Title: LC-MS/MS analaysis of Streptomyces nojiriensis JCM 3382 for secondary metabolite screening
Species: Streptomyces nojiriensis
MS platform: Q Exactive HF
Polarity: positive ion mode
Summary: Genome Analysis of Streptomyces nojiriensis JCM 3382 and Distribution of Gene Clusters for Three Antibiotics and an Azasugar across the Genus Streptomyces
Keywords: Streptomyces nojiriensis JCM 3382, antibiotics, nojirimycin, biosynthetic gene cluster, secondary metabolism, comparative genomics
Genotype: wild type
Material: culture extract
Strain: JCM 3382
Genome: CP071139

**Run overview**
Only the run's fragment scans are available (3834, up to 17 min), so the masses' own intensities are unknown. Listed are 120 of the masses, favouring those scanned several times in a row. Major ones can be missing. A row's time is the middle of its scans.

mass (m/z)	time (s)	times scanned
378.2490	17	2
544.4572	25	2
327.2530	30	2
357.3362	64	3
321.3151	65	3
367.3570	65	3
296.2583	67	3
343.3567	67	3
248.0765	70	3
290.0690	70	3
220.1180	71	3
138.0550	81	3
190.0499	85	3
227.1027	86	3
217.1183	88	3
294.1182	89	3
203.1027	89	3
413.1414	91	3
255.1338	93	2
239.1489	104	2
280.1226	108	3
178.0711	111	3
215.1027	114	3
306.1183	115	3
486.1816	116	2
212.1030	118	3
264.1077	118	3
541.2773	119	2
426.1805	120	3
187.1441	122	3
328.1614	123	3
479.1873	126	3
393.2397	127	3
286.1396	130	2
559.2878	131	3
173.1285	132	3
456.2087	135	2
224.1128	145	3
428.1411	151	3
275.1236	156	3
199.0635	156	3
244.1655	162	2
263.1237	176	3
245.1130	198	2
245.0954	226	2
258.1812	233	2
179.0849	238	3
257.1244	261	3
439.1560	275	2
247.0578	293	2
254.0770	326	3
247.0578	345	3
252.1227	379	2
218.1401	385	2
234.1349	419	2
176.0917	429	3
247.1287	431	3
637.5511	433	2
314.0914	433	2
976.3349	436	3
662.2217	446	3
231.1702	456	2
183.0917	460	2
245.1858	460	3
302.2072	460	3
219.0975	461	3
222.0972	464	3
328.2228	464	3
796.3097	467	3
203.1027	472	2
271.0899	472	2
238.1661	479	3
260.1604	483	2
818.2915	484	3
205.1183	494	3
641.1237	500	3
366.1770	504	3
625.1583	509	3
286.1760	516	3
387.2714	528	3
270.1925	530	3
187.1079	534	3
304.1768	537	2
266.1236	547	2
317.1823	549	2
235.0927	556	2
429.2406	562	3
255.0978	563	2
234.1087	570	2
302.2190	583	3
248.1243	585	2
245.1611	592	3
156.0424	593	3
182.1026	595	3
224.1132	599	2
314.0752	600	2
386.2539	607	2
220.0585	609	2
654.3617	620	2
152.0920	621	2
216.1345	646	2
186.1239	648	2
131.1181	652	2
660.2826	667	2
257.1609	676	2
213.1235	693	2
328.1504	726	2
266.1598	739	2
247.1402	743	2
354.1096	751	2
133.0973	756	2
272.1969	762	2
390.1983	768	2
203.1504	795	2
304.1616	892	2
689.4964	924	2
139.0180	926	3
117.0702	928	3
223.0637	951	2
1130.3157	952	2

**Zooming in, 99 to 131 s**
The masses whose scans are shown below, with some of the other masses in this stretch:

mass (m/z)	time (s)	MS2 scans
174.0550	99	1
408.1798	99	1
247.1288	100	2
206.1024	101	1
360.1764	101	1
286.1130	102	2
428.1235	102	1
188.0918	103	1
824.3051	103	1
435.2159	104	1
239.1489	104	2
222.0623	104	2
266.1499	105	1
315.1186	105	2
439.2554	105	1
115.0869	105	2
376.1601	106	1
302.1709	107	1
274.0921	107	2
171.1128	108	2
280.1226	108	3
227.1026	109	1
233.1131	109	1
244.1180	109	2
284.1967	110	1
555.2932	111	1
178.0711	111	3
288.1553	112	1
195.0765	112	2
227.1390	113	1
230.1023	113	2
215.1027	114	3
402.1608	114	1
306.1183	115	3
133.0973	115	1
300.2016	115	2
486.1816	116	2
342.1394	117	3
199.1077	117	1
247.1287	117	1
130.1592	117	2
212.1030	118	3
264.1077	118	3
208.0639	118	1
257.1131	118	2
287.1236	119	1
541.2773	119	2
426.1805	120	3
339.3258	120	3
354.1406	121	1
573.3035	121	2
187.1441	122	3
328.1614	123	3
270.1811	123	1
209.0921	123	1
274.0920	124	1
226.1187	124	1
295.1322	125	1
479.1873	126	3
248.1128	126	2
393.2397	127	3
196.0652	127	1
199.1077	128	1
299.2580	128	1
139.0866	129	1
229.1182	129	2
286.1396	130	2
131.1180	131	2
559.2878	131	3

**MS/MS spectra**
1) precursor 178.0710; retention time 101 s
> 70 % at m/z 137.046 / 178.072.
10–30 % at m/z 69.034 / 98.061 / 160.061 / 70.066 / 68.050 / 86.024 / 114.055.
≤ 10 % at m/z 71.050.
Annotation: Composition C6H12NO5+; not identified further.
Peaks:
178.072 = C6H12NO5+ precursor
160.061 = C6H10NO4+ (loss of H2O)
114.055 = C5H8NO2+ (loss of CH2O2 + H2O)
98.061 = C5H8NO+ (loss of CH4O4)
86.024 = C3H4NO2+ (loss of C3H8O3)
71.050 = C4H7O+ (loss of C2H5NO4)
70.066 = C4H8N+ (loss of C2H4O5)
69.034 = C4H5O+ (loss of C2H7NO4)
68.050 = C4H6N+ (loss of C2H6O5)

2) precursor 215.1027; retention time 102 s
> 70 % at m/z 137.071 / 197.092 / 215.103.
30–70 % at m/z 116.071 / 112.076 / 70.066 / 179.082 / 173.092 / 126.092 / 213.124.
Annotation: Likely formula C9H14N2O4 ([M+H]+, ion C9H15N2O4+).
Peaks:
215.103 = C9H15N2O4+ precursor
197.092 = C9H13N2O3+ (loss of H2O)
179.082 = C9H11N2O2+ (loss of 2 H2O)
173.092 = C7H13N2O3+ (loss of C2H2O)
137.071 = C7H9N2O+ (loss of C2H6O3)
126.092 = C7H12NO+ (loss of C2H3NO3)
116.071 = C5H10NO2+ (loss of C4H5NO2)
112.076 = C6H10NO+ (loss of C3H5NO3)
70.066 = C4H8N+ (loss of C5H7NO4)

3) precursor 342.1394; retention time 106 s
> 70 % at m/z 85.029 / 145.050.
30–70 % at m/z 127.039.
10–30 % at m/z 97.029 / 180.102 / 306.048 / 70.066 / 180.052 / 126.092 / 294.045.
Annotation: Composition C12H24NO10+; not identified further.
Peaks:
180.102 = C10H14NO2+
145.050 = C6H9O4+ (loss of C6H15NO6)
127.039 = C6H7O3+
97.029 = C5H5O2+
85.029 = C4H5O2+

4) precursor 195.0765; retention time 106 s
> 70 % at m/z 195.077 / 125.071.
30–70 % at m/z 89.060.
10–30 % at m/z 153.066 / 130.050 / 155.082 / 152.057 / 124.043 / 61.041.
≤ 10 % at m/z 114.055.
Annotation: Likely formula C9H10N2O3 ([M+H]+, ion C9H11N2O3+).
Peaks:
195.077 = C9H11N2O3+ precursor
153.066 = C7H9N2O2+ (loss of C2H2O)
130.050 = C5H8NO3+ (loss of C4H3N)
125.071 = C6H9N2O+ (loss of C3H2O2)
114.055 = C5H8NO2+ (loss of C4H3NO)

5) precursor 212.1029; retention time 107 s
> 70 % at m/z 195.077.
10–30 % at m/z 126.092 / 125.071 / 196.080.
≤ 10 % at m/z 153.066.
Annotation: Likely formula C9H13N3O3 ([M+H]+, ion C9H14N3O3+).
Peaks:
195.077 = C9H11N2O3+ (loss of NH3)
153.066 = C7H9N2O2+ (loss of C2H5NO)
126.092 = C7H12NO+ (loss of C2H2N2O2)
125.071 = C6H9N2O+ (loss of C3H5NO2)
Possible structures for C9H13N3O3 [M+H]+ (probability):
NC(=O)CC1NC(=O)C2CCCN2C1=O (in silico), p=0.21
none of these, p=0.79

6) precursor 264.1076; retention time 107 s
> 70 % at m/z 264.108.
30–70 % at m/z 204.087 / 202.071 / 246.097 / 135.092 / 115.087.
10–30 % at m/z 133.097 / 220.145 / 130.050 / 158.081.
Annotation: Composition C10H18NO7+; not identified further.
Peaks:
264.108 = C10H18NO7+ precursor
246.097 = C10H16NO6+ (loss of H2O)
204.087 = C8H14NO5+ (loss of C2H4O2)
202.071 = C8H12NO5+ (loss of C2H6O2)
158.081 = C7H12NO3+ (loss of C3H6O4)
130.050 = C5H8NO3+ (loss of C5H10O4)

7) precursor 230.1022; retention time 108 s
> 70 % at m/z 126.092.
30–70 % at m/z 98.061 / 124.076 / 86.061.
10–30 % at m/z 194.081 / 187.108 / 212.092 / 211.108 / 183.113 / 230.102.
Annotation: Composition C10H16NO5+; not identified further.
Peaks:
230.102 = C10H16NO5+ precursor
212.092 = C10H14NO4+ (loss of H2O)
194.081 = C10H12NO3+ (loss of 2 H2O)
126.092 = C7H12NO+ (loss of C3H4O4)
124.076 = C7H10NO+ (loss of C3H6O4)
98.061 = C5H8NO+ (loss of C5H8O4)
86.061 = C4H8NO+ (loss of C6H8O4)
Possible structures for C10H17NO6 [M+H-H2O]+ (probability):
Linamarin, CC(C)(C#N)OC1OC(CO)C(O)C(O)C1O, p=0.14
none of these, p=0.86

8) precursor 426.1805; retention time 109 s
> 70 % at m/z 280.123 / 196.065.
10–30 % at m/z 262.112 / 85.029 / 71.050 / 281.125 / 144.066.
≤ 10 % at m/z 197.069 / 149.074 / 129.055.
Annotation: Likely formula C18H27N5O5S ([M+H]+, ion C18H28N5O5S+).
Peaks:
280.123 = C12H18N5OS+ (loss of C6H10O4)
196.065 = C7H10N5S+
149.074 = C5H13N2OS+
144.066 = C6H10NO3+
129.055 = C6H9O3+
85.029 = C4H5O2+
71.050 = C4H7O+

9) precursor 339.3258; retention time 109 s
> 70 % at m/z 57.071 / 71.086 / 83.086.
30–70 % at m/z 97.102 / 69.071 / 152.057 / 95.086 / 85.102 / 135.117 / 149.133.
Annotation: Fragments with one fitting formula: 135.117 C10H15+, 97.102 C7H13+, 95.086 C7H11+, 85.102 C6H13+. No confident formula. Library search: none.

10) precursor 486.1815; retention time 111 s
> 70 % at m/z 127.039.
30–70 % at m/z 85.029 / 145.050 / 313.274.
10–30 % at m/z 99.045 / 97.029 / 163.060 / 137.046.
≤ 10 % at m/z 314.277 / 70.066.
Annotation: Likely formula C18H28O14 ([M+NH4]+, ion C18H32NO14+).
Peaks:
163.060 = C6H11O5+
145.050 = C6H9O4+
127.039 = C6H7O3+
99.045 = C5H7O2+
97.029 = C5H5O2+
85.029 = C4H5O2+

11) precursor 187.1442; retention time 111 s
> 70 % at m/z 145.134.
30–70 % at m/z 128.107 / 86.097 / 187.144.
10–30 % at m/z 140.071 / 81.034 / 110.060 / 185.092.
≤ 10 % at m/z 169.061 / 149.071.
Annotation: [M+H]+ of C9H18N2O2: N-(5-acetamidopentyl)acetamide, CC(=O)NCCCCCNC(C)=O.
Peaks:
187.144 = C9H19N2O2+ precursor
145.134 = C7H17N2O+ (loss of C2H2O)
128.107 = C7H14NO+ (*CCCCCNC(C)=O)
110.060 = C6H8NO+
86.097 = C5H12N+ (loss of C4H7NO2)
81.034 = C5H5O+
Possible structures for C9H18N2O2 [M+H]+ (probability):
N-(5-acetamidopentyl)acetamide, CC(=O)NCCCCCNC(C)=O, p=0.94
none of these, p=0.06

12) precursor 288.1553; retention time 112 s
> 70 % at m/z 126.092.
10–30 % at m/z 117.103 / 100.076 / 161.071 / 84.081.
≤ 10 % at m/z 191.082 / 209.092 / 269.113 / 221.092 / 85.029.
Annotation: Likely formula C12H21N3O5 ([M+H]+, ion C12H22N3O5+).
Peaks:
221.092 = C11H13N2O3+
209.092 = C10H13N2O3+
191.082 = C10H11N2O2+
161.071 = C9H9N2O+
126.092 = C7H12NO+ (loss of C5H10N2O4)
117.103 = C5H13N2O+ (loss of C7H9NO4)
100.076 = C5H10NO+ (loss of C7H12N2O4)
85.029 = C4H5O2+
84.081 = C5H10N+

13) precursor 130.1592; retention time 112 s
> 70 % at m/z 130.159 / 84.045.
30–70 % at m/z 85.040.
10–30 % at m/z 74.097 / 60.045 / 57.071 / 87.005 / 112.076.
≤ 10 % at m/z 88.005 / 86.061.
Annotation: Composition C8H20N+; not identified further. Possibly formed in the source.

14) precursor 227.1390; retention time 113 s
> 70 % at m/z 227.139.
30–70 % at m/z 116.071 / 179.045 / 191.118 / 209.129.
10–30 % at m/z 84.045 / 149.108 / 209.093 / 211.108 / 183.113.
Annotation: Likely formula C11H18N2O3 ([M+H]+, ion C11H19N2O3+).
Peaks:
227.139 = C11H19N2O3+ precursor
211.108 = C10H15N2O3+ (loss of CH4)
209.129 = C11H17N2O2+ (loss of H2O)
191.118 = C11H15N2O+ (loss of 2 H2O)
183.113 = C9H15N2O2+ (loss of C2H4O)
149.108 = C9H13N2+ (loss of C2H6O3)
116.071 = C5H10NO2+ (loss of C6H9NO)
84.045 = C4H6NO+ (loss of C7H13NO2)

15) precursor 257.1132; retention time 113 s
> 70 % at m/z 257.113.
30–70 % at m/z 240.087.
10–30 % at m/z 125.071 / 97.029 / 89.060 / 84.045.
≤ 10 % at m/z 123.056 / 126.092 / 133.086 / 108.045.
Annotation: Likely formula C11H16N2O5 ([M+H]+, ion C11H17N2O5+).
Peaks:
257.113 = C11H17N2O5+ precursor
240.087 = C11H14NO5+ (loss of NH3)
133.086 = C6H13O3+ (loss of C5H4N2O2)
126.092 = C7H12NO+ (loss of C4H5NO4)
125.071 = C6H9N2O+ (loss of C5H8O4)
123.056 = C6H7N2O+ (loss of C5H10O4)
108.045 = C6H6NO+ (loss of C5H11NO4)
97.029 = C5H5O2+ (loss of C6H12N2O3)
89.060 = C4H9O2+ (loss of C7H8N2O3)
84.045 = C4H6NO+ (loss of C7H11NO4)
Possible structures for C11H16N2O5 [M+H]+ (probability):
1-(beta-Ribofuranosyl)-1,4-dihydronicotinamide, NC(=O)C1=CN(C2OC(CO)C(O)C2O)C=CC1, p=0.38
NC(=O)C1=CN(C2(O)COC(CO)C2O)C=CC1, p=0.03
none of these, p=0.59

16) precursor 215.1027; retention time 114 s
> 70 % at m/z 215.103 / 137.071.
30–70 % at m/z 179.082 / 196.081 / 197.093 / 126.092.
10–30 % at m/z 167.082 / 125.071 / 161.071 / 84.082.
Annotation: Likely formula C9H14N2O4 ([M+H]+, ion C9H15N2O4+).
Peaks:
215.103 = C9H15N2O4+ precursor
197.093 = C9H13N2O3+ (loss of H2O)
179.082 = C9H11N2O2+ (loss of 2 H2O)
167.082 = C8H11N2O2+ (loss of CH4O2)
161.071 = C9H9N2O+ (loss of 3 H2O)
137.071 = C7H9N2O+ (loss of C2H6O3)
126.092 = C7H12NO+ (loss of C2H3NO3)
125.071 = C6H9N2O+ (loss of C3H6O3)
84.082 = C5H10N+ (loss of C4H5NO4)

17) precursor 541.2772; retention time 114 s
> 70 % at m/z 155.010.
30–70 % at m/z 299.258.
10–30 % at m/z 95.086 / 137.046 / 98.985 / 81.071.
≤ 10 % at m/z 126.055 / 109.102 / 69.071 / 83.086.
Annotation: A weak lead: LPI 15:0, C24H47O12P, [M+H-H2O]+.
Peaks:
299.258 = C18H35O3+
155.010 = C3H8O5P+
109.102 = C8H13+
98.985 = H4O4P+
95.086 = C7H11+
83.086 = C6H11+
81.071 = C6H9+
69.071 = C5H9+

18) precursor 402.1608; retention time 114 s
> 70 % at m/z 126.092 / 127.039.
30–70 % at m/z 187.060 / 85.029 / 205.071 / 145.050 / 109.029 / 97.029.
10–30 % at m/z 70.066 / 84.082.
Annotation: Composition C14H28NO12+; not identified further.
Peaks:
205.071 = C8H13O6+ (loss of C6H15NO6)
187.060 = C8H11O5+
145.050 = C6H9O4+
127.039 = C6H7O3+
109.029 = C6H5O2+
97.029 = C5H5O2+
85.029 = C4H5O2+

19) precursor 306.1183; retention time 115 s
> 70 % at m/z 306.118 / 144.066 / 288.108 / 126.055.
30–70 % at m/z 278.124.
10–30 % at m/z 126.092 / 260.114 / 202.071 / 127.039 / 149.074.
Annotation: Composition C12H20NO8+; not identified further.
Peaks:
306.118 = C12H20NO8+ precursor
288.108 = C12H18NO7+ (loss of H2O)
278.124 = C11H20NO7+ (loss of CO)
260.114 = C11H18NO6+ (loss of CH2O2)
202.071 = C8H12NO5+ (loss of C4H8O3)
144.066 = C6H10NO3+ (loss of C6H10O5)
127.039 = C6H7O3+ (loss of C6H13NO5)
126.092 = C7H12NO+ (loss of C5H8O7)
126.055 = C6H8NO2+ (loss of C6H12O6)

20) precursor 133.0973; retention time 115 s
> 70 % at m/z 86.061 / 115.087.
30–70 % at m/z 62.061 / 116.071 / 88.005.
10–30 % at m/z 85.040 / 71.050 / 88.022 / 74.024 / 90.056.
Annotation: Likely formula C5H12N2O2 ([M+H]+, ion C5H13N2O2+).
Peaks:
116.071 = C5H10NO2+ (loss of NH3)
115.087 = C5H11N2O+ (loss of H2O)
90.056 = C3H8NO2+ (loss of C2H5N)
86.061 = C4H8NO+ (loss of CH5NO)
85.040 = C3H5N2O+
74.024 = C2H4NO2+ (loss of C3H9N)
71.050 = C4H7O+ (loss of CH6N2O)
62.061 = C2H8NO+ (loss of C3H5NO)
Possible structures for C5H12N2O2 [M+H]+ (probability):
2-aminoethyl 3-aminopropanoate, NCCOC(=O)CCN, p=0.21
none of these, p=0.79

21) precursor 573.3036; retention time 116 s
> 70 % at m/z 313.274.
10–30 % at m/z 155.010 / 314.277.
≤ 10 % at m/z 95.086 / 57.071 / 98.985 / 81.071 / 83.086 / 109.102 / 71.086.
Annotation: Likely the lipid LPI 16:0 (C25H49O12P, [M+H]+).
Peaks:
313.274 = C19H37O3+
155.010 = C3H8O5P+
109.102 = C8H13+
98.985 = H4O4P+
95.086 = C7H11+
83.086 = C6H11+
81.071 = C6H9+
71.086 = C5H11+
57.071 = C4H9+

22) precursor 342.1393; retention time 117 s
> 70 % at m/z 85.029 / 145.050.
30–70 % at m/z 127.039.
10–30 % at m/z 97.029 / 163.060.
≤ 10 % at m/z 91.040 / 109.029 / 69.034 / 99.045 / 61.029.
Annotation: Likely formula C12H20O10 ([M+NH4]+, ion C12H24NO10+).
Peaks:
163.060 = C6H11O5+ (loss of C6H13NO5)
145.050 = C6H9O4+ (loss of C6H15NO6)
127.039 = C6H7O3+
109.029 = C6H5O2+
99.045 = C5H7O2+
97.029 = C5H5O2+
91.040 = C3H7O3+
85.029 = C4H5O2+
69.034 = C4H5O+
61.029 = C2H5O2+
Possible structures for C12H20O10 [M+NH4]+ (probability):
bis-fructose 2',1:2,1'-dianhydride, OCC1OC2(COC3(CO2)OC(CO)C(O)C3O)C(O)C1O, p=0.11
OCC1OC(O)C(O)C(O)C1OC1OC2COC(C2O)C1O, p=0.10
OCC1OC2OCC3(OCC(O)C(O)C3O)OC2C(O)C1O, p=0.10
OCC1OC2OC3C(OC(CO)C(O)C3O)OC2C(O)C1O, p=0.10
OCC1OC2OCC3(OC(CO)C(O)C3O)OC2C(O)C1O, p=0.09
none of these, p=0.50

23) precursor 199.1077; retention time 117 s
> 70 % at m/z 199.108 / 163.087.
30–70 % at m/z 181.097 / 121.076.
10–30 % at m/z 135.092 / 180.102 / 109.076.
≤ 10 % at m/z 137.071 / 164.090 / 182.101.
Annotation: Likely formula C9H14N2O3 ([M+H]+, ion C9H15N2O3+).
Peaks:
199.108 = C9H15N2O3+ precursor
181.097 = C9H13N2O2+ (loss of H2O)
163.087 = C9H11N2O+ (loss of 2 H2O)
137.071 = C7H9N2O+ (loss of C2H6O2)
135.092 = C8H11N2+ (loss of CH2O2 + H2O)
121.076 = C7H9N2+ (loss of C2H6O3)
109.076 = C6H9N2+ (loss of C3H6O3)
Possible structures for C9H14N2O3 [M+H]+ (probability):
2-Methyl-3-(2',3',4'-trihydroxybutyl)pyrazine, Cc1nccnc1CC(O)C(O)CO, p=0.26
4-(6-methylpyrazin-2-yl)butane-1,2,3-triol, Cc1cncc(CC(O)C(O)CO)n1, p=0.22
none of these, p=0.52

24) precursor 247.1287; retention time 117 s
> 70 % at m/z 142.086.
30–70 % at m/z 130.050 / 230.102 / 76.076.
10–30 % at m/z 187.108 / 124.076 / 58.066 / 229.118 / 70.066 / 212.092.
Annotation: Likely formula C10H18N2O5 ([M+H]+, ion C10H19N2O5+). Likely class: Carboxylic acids and derivatives.
Peaks:
230.102 = C10H16NO5+ (loss of NH3)
229.118 = C10H17N2O4+ (loss of H2O)
212.092 = C10H14NO4+ (loss of H2O + NH3)
187.108 = C8H15N2O3+ (loss of C2H4O2)
142.086 = C7H12NO2+ (loss of C3H7NO3)
130.050 = C5H8NO3+ (loss of C5H11NO2)
124.076 = C7H10NO+ (loss of C3H9NO4)
76.076 = C3H10NO+ (loss of C7H9NO4)
70.066 = C4H8N+ (loss of C6H11NO5)
58.066 = C3H8N+ (loss of C7H11NO5)

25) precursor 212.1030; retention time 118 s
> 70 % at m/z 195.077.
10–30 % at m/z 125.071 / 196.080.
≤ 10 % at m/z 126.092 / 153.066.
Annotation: Likely formula C9H13N3O3 ([M+H]+, ion C9H14N3O3+).
Peaks:
195.077 = C9H11N2O3+ (loss of NH3)
153.066 = C7H9N2O2+ (loss of C2H5NO)
126.092 = C7H12NO+ (loss of C2H2N2O2)
125.071 = C6H9N2O+ (loss of C3H5NO2)
Possible structures for C9H13N3O3 [M+H]+ (probability):
NC(=O)CC1NC(=O)C2CCCN2C1=O (in silico), p=0.21
none of these, p=0.79

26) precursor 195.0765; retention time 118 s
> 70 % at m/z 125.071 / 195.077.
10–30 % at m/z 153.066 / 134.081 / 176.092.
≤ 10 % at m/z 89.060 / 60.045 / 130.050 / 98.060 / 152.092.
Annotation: Composition C9H11N2O3+; not identified further.
Peaks:
195.077 = C9H11N2O3+ precursor
153.066 = C7H9N2O2+ (loss of C2H2O)
130.050 = C5H8NO3+ (loss of C4H3N)
125.071 = C6H9N2O+ (loss of C3H2O2)
98.060 = C5H8NO+ (loss of C4H3NO2)
60.045 = C2H6NO+ (loss of C7H5NO2)

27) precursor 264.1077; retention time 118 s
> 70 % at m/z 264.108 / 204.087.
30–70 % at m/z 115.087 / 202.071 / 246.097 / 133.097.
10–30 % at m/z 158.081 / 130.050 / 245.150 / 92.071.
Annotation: Composition C10H18NO7+; not identified further. Likely class: Carboxylic acids and derivatives.
Peaks:
264.108 = C10H18NO7+ precursor
246.097 = C10H16NO6+ (loss of H2O)
204.087 = C8H14NO5+ (loss of C2H4O2)
202.071 = C8H12NO5+ (loss of C2H6O2)
158.081 = C7H12NO3+ (loss of C3H6O4)
130.050 = C5H8NO3+ (loss of C5H10O4)
92.071 = C3H10NO2+ (loss of C7H8O5)

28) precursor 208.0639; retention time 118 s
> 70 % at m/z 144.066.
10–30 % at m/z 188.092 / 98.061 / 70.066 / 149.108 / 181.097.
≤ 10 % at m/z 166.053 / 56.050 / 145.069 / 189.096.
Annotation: [M+H]+ of C7H13NO4S; best candidate, uncertain: N-Acetylmethionine sulfoxide, CC(=O)NC(CCS(C)=O)C(=O)O. Likely class: Carboxylic acids and derivatives.
Peaks:
166.053 = C5H12NO3S+ (loss of C2H2O)
144.066 = C6H10NO3+ (loss of CH4OS)
98.061 = C5H8NO+ (loss of C2H6O3S)
70.066 = C4H8N+ (loss of C3H6O4S)
56.050 = C3H6N+ (loss of C4H8O4S)
Possible structures for C7H13NO4S [M+H]+ (probability):
N-Acetylmethionine sulfoxide, CC(=O)NC(CCS(C)=O)C(=O)O, p=0.61
none of these, p=0.39

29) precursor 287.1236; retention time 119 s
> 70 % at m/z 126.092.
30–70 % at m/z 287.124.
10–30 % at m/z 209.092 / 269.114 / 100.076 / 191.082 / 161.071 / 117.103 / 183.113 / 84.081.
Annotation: Tentative composition C12H19N2O6+.
Peaks:
287.124 = C12H19N2O6+ precursor
269.114 = C12H17N2O5+ (loss of H2O)
209.092 = C10H13N2O3+ (loss of C2H6O3)
191.082 = C10H11N2O2+
183.113 = C9H15N2O2+ (loss of C3H4O4)
161.071 = C9H9N2O+
126.092 = C7H12NO+ (loss of C5H7NO5)
117.103 = C5H13N2O+ (loss of C7H6O5)
100.076 = C5H10NO+ (loss of C7H9NO5)
84.081 = C5H10N+

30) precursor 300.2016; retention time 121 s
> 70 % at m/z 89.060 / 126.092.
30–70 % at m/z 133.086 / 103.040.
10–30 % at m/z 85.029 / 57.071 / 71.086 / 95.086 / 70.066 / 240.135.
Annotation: Tentative composition C12H30NO7+. The call may need more than this one scan.
Peaks:
133.086 = C6H13O3+
103.040 = C4H7O3+
95.086 = C7H11+
89.060 = C4H9O2+
85.029 = C4H5O2+
71.086 = C5H11+
57.071 = C4H9+

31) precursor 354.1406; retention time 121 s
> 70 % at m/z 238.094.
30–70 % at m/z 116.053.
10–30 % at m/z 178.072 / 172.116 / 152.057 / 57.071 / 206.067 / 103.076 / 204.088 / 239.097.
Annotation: Likely formula C14H19N5O6 ([M+H]+, ion C14H20N5O6+).
Peaks:
238.094 = C9H12N5O3+ (loss of C5H8O3)
152.057 = C5H6N5O+
103.076 = C5H11O2+
57.071 = C4H9+
Possible structures for C14H19N5O6 [M+H]+ (probability):
CC1CC(O)n2c(nc3c(ncn3C3OC(CO)C(O)C3O)c2=O)N1, p=0.14
none of these, p=0.86

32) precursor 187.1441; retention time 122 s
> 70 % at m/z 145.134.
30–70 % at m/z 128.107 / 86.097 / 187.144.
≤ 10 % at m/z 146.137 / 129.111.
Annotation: [M+H]+, C9H18N2O2, CC(=O)NCCCCCNC(C)=O, N-(5-acetamidopentyl)acetamide [level 2] A positional isomer or stereoisomer could give the same spectrum.
Peaks:
187.144 = C9H19N2O2+ precursor
145.134 = C7H17N2O+ (loss of C2H2O)
128.107 = C7H14NO+ (*CCCCCNC(C)=O)
86.097 = C5H12N+ (loss of C4H7NO2)

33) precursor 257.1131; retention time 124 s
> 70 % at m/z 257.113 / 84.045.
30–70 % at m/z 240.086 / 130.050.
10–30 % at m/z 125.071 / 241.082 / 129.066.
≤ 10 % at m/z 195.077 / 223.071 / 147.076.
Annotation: Likely formula C11H16N2O5 ([M+H]+, ion C11H17N2O5+).
Peaks:
257.113 = C11H17N2O5+ precursor
241.082 = C10H13N2O5+ (loss of CH4)
240.086 = C11H14NO5+ (loss of NH3)
223.071 = C10H11N2O4+
195.077 = C9H11N2O3+ (loss of C2H6O2)
147.076 = C5H11N2O3+ (loss of C6H6O2)
130.050 = C5H8NO3+ (loss of C6H9NO2)
129.066 = C5H9N2O2+ (loss of C6H8O3)
125.071 = C6H9N2O+ (loss of C5H8O4)
84.045 = C4H6NO+ (loss of C7H11NO4)
Possible structures for C11H16N2O5 [M+H]+ (probability):
1-(beta-Ribofuranosyl)-1,4-dihydronicotinamide, NC(=O)C1=CN(C2OC(CO)C(O)C2O)C=CC1, p=0.38
NC(=O)C1=CN(C2(O)COC(CO)C2O)C=CC1, p=0.03
none of these, p=0.59

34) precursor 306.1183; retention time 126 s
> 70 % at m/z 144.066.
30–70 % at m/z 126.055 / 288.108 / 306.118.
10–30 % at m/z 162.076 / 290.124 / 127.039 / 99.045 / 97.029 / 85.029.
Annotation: Composition C12H20NO8+; not identified further.
Peaks:
306.118 = C12H20NO8+ precursor
288.108 = C12H18NO7+ (loss of H2O)
162.076 = C6H12NO4+ (loss of C6H8O4)
144.066 = C6H10NO3+ (loss of C6H10O5)
127.039 = C6H7O3+ (loss of C6H13NO5)
126.055 = C6H8NO2+ (loss of C6H12O6)
99.045 = C5H7O2+
97.029 = C5H5O2+
85.029 = C4H5O2+

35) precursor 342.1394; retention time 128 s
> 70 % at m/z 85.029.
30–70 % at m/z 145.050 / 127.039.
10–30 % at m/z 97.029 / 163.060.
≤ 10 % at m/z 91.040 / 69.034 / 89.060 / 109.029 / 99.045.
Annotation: Likely formula C12H20O10 ([M+NH4]+, ion C12H24NO10+).
Peaks:
163.060 = C6H11O5+ (loss of C6H13NO5)
145.050 = C6H9O4+ (loss of C6H15NO6)
127.039 = C6H7O3+
109.029 = C6H5O2+
99.045 = C5H7O2+
97.029 = C5H5O2+
91.040 = C3H7O3+
89.060 = C4H9O2+
85.029 = C4H5O2+
69.034 = C4H5O+
Possible structures for C12H20O10 [M+NH4]+ (probability):
bis-fructose 2',1:2,1'-dianhydride, OCC1OC2(COC3(CO2)OC(CO)C(O)C3O)C(O)C1O, p=0.11
OCC1OC(O)C(O)C(O)C1OC1OC2COC(C2O)C1O, p=0.10
OCC1OC2OCC3(OCC(O)C(O)C3O)OC2C(O)C1O, p=0.10
OCC1OC2OC3C(OC(CO)C(O)C3O)OC2C(O)C1O, p=0.10
OCC1OC2OCC3(OC(CO)C(O)C3O)OC2C(O)C1O, p=0.09
none of these, p=0.50

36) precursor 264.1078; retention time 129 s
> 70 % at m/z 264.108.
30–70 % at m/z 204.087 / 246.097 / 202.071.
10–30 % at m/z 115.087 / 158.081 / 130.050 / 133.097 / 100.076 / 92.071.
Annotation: Composition C10H18NO7+; not identified further.
Peaks:
264.108 = C10H18NO7+ precursor
246.097 = C10H16NO6+ (loss of H2O)
204.087 = C8H14NO5+ (loss of C2H4O2)
202.071 = C8H12NO5+ (loss of C2H6O2)
158.081 = C7H12NO3+ (loss of C3H6O4)
130.050 = C5H8NO3+ (loss of C5H10O4)
100.076 = C5H10NO+ (loss of C5H8O6)
92.071 = C3H10NO2+ (loss of C7H8O5)

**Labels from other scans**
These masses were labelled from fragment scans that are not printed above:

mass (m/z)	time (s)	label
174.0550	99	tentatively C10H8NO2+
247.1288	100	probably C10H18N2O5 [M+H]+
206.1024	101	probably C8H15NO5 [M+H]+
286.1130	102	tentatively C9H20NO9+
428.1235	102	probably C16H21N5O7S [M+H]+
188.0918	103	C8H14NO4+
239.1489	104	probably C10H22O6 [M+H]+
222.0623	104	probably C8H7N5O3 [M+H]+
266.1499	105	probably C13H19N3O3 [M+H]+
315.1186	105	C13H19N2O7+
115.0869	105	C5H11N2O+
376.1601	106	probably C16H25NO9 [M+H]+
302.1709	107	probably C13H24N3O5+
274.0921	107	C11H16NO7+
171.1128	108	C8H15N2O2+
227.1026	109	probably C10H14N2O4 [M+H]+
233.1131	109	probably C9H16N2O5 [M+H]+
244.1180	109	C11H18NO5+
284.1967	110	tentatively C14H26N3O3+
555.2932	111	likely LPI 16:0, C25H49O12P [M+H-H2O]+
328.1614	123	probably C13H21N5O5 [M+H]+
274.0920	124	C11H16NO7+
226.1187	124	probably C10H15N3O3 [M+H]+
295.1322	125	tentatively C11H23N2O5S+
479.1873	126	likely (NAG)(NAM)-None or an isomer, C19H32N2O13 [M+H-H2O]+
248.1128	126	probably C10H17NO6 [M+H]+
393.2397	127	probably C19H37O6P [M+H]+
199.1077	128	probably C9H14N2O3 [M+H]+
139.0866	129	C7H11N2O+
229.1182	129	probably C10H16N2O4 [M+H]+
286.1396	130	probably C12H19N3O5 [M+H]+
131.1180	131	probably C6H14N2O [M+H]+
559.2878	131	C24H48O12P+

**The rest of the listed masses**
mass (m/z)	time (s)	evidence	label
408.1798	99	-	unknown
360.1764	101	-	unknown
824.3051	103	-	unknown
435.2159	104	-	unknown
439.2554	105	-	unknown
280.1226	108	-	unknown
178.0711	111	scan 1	C6H12NO5+
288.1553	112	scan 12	probably C12H21N3O5 [M+H]+
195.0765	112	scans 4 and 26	probably C9H10N2O3 [M+H]+
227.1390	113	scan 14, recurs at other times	probably C11H18N2O3 [M+H]+ (perhaps background, or a peak's tail)
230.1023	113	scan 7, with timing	probably [M+H-NH3]+ of the molecule that gives 247.1287 (C10H18N2O5)
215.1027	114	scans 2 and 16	probably C9H14N2O4 [M+H]+
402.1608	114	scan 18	C14H28NO12+
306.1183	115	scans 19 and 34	C12H20NO8+
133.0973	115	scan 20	probably C5H12N2O2 [M+H]+
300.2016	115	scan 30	tentatively C12H30NO7+
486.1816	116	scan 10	probably C18H28O14 [M+NH4]+
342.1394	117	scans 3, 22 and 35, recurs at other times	probably C12H20O10 [M+NH4]+ (perhaps background, or a peak's tail)
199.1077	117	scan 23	probably C9H14N2O3 [M+H]+
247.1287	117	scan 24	probably C10H18N2O5 [M+H]+
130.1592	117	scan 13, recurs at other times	probably C8H20N+ (perhaps background, or a peak's tail)
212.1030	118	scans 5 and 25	probably C9H13N3O3 [M+H]+
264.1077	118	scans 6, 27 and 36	C10H18NO7+
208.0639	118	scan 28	tentatively N-Acetylmethionine sulfoxide, C7H13NO4S [M+H]+
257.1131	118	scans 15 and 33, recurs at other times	probably C11H16N2O5 [M+H]+ (perhaps background, or a peak's tail)
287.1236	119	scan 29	tentatively C12H19N2O6+
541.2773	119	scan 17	tentatively LPI 15:0, C24H47O12P [M+H-H2O]+
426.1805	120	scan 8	probably C18H27N5O5S [M+H]+
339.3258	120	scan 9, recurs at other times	unknown (perhaps background, or a peak's tail)
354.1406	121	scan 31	probably C14H19N5O6 [M+H]+
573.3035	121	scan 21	likely LPI 16:0, C25H49O12P [M+H]+
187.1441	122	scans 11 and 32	N-(5-acetamidopentyl)acetamide, C9H18N2O2 [M+H]+
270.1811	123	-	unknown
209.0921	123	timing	probably [M+H-NH3]+ of the molecule that gives 226.1187 (C10H15N3O3)
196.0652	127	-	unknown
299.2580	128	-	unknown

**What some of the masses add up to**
- At 117 s, 2 masses probably come from one molecule, C10H18N2O5: 247.1287 [M+H]+ and 230.1023 [M+H-NH3]+.
- At 124 s, 2 masses probably come from one molecule, C10H15N3O3: 226.1187 [M+H]+ and 209.0921 [M+H-NH3]+.